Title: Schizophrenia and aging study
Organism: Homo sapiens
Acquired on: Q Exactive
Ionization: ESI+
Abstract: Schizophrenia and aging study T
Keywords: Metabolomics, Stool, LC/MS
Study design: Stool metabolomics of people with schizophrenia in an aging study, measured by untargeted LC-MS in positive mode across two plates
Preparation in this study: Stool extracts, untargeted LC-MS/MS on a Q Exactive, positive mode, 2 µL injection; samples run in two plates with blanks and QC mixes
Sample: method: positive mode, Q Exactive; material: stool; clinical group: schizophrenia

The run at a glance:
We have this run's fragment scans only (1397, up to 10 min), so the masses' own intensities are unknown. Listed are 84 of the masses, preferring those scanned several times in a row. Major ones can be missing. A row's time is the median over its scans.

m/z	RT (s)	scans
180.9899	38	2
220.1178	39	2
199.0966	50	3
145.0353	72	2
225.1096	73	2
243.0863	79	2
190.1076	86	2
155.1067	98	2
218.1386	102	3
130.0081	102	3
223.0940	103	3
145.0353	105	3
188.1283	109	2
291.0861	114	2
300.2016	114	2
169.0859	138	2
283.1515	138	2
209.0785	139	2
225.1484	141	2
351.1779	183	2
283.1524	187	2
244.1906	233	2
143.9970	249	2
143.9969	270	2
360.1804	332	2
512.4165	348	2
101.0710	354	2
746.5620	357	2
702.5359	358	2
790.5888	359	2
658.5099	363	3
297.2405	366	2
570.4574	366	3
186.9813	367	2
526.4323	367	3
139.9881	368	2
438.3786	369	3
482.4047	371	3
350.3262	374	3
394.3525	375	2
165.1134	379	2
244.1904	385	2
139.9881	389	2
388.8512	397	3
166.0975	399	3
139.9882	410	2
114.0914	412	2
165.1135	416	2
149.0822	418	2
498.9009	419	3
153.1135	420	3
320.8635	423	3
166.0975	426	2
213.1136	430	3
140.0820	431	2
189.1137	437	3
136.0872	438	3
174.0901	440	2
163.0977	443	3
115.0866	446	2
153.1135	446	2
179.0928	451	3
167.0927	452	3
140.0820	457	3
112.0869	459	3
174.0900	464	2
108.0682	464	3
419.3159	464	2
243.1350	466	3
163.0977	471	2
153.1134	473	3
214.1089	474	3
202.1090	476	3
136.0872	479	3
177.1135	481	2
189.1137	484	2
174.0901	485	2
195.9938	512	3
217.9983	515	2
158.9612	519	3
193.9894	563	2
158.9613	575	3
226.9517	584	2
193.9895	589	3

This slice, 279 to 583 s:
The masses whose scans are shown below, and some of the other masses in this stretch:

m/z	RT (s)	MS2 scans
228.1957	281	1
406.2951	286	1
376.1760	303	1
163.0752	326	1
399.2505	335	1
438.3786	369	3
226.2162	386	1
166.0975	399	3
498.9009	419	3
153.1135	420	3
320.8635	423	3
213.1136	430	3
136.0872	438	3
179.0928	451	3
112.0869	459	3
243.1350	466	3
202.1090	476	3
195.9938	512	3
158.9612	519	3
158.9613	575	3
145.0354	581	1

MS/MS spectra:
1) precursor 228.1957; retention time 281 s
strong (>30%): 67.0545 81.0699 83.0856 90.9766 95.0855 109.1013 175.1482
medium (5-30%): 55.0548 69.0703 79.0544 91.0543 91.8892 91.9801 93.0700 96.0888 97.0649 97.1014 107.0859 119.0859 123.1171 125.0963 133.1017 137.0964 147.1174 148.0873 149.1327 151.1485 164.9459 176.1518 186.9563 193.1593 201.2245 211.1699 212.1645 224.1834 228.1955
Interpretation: The ion is C13H26NO2+.
Assigned peaks:
  55.0548: C4H7+
  67.0545: C5H7+
  69.0703: C5H9+
  79.0544: C6H7+
  81.0699: C6H9+
  83.0856: C6H11+
  91.0543: C7H7+
  93.0700: C7H9+
  95.0855: C7H11+
  97.0649: C6H9O+
  97.1014: C7H13+
  107.0859: C8H11+
  109.1013: C8H13+
  119.0859: C9H11+
  123.1171: C9H15+
  125.0963: C8H13O+
  133.1017: C10H13+
  147.1174: C11H15+
  149.1327: C11H17+
  151.1485: C11H19+ (loss of C2H7NO2)
  175.1482: C13H19+ (loss of 2 H2O + NH3)
  193.1593: C13H21O+ (loss of H2O + NH3)
  211.1699: C13H23O2+ (loss of NH3)
  212.1645: C12H22NO2+ (loss of CH4)
  228.1955: C13H26NO2+ precursor

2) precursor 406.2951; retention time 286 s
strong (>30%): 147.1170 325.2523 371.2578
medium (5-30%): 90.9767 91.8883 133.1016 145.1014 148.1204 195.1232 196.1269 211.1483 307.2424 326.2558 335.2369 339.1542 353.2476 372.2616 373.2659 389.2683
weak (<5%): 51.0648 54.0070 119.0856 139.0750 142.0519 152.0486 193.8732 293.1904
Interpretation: Likely formula C24H36O4 ([M+NH4]+, ion C24H40NO4+). Class: Steroids and steroid derivatives.
Assigned peaks:
  119.0856: C9H11+
  133.1016: C10H13+
  139.0750: C8H11O2+
  145.1014: C11H13+
  147.1170: C11H15+
  152.0486: C11H6N+
  211.1483: C16H19+
  293.1904: C21H25O+
  307.2424: C23H31+
  325.2523: C23H33O+
  335.2369: C24H31O+
  353.2476: C24H33O2+ (loss of 2 H2O + NH3)
  371.2578: C24H35O3+ (loss of H2O + NH3)
  389.2683: C24H37O4+ (loss of NH3)
Chance of each structure for C24H36O4 [M+NH4]+:
  3,12-Diketocholanic acid, CC(CCC(=O)O)C1CCC2C3CCC4CC(=O)CCC4(C)C3CC(=O)C12C, p=0.45
  3,7-Diketocholanic acid, CC(CCC(=O)O)C1CCC2C3C(=O)CC4CC(=O)CCC4(C)C3CCC12C, p=0.07
  other, p=0.48

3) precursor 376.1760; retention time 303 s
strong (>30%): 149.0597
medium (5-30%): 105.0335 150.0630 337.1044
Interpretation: Triethylene glycol dibenzoate, O=C(OCCOCCOCCOC(=O)c1ccccc1)c1ccccc1; C20H22O6, [M+NH4]+. No standard was run.
Assigned peaks:
  105.0335: C7H5O+ benzoyl
  149.0597: C9H9O2+ (*CCOC(=O)c1ccccc1)
Chance of each structure for C20H22O6 [M+NH4]+:
  Triethylene glycol dibenzoate, O=C(OCCOCCOCCOC(=O)c1ccccc1)c1ccccc1, p=0.90
  other, p=0.10

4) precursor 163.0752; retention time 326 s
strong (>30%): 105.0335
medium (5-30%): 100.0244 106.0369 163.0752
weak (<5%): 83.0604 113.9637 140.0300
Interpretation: The ion is C10H11O2+.
Assigned peaks:
  105.0335: C7H5O+ (loss of C3H6O)
  163.0752: C10H11O2+ precursor
Chance of each structure:
  Benzoylacetone, CC(=O)CC(=O)c1ccccc1 as [M+H]+, p=0.41
  Allyl benzoate, C=CCOC(=O)c1ccccc1 as [M+H]+, p=0.06
  3-hydroxypropyl benzoate, O=C(OCCCO)c1ccccc1 as [M+H-H2O]+, p=0.03
  other, p=0.50

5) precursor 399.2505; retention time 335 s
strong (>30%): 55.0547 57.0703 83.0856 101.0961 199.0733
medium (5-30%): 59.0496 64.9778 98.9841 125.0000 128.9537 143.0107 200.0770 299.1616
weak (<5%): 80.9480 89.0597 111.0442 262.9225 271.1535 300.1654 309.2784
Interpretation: Tri(butoxyethyl)phosphate, CCCCOCCOP(=O)(OCCOCCCC)OCCOCCCC; C18H39O7P, [M+H]+. No standard was run.
Assigned peaks:
  55.0547: C4H7+
  57.0703: C4H9+ (*CCCC)
  59.0496: C3H7O+
  83.0856: C6H11+
  89.0597: C4H9O2+
  98.9841: H4O4P+
  101.0961: C6H13O+ (*CCOCCCC)
  125.0000: C2H6O4P+
  143.0107: C2H8O5P+
  199.0733: C6H16O5P+
  299.1616: C12H28O6P+ (*OP(=O)(OCCOCCCC)OCCOCCCC)
Chance of each structure for C18H39O7P [M+H]+:
  Tri(butoxyethyl)phosphate, CCCCOCCOP(=O)(OCCOCCCC)OCCOCCCC, p=0.95
  other, p=0.05

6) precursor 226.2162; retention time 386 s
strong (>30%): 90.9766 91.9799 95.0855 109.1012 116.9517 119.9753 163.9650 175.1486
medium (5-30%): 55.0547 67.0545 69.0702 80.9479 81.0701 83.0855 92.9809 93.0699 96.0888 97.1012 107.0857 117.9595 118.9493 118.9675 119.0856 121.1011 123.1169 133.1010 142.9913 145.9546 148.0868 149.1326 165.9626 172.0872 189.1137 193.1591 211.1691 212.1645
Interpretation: Ion formula probably C14H28NO+. The call may need more than this one scan. Much of the strong signal is not assigned to this ion.

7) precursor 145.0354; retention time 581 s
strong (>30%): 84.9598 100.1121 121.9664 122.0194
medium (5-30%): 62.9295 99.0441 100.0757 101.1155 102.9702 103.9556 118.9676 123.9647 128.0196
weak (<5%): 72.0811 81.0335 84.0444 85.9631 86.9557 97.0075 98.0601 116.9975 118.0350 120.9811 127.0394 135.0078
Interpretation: Small ions: 99.0441 C5H7O2+.

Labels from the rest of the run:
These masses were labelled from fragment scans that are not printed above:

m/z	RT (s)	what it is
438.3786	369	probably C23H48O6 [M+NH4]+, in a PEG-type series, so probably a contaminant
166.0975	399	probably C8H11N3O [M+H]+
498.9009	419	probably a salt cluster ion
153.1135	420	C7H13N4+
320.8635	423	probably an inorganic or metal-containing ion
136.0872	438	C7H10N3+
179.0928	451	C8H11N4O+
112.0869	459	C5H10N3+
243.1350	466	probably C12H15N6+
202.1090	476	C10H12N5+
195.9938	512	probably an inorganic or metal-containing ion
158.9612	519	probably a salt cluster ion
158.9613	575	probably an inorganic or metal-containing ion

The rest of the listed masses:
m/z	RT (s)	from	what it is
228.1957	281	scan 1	C13H26NO2+
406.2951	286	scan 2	probably C24H36O4 [M+NH4]+
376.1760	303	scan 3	Triethylene glycol dibenzoate, C20H22O6 [M+NH4]+, usually a lab contaminant
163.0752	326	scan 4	C10H11O2+
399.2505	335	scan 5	Tri(butoxyethyl)phosphate, C18H39O7P [M+H]+, usually a lab contaminant
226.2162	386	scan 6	tentatively C14H28NO+ (the spectrum may be mixed)
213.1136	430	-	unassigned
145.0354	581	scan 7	unassigned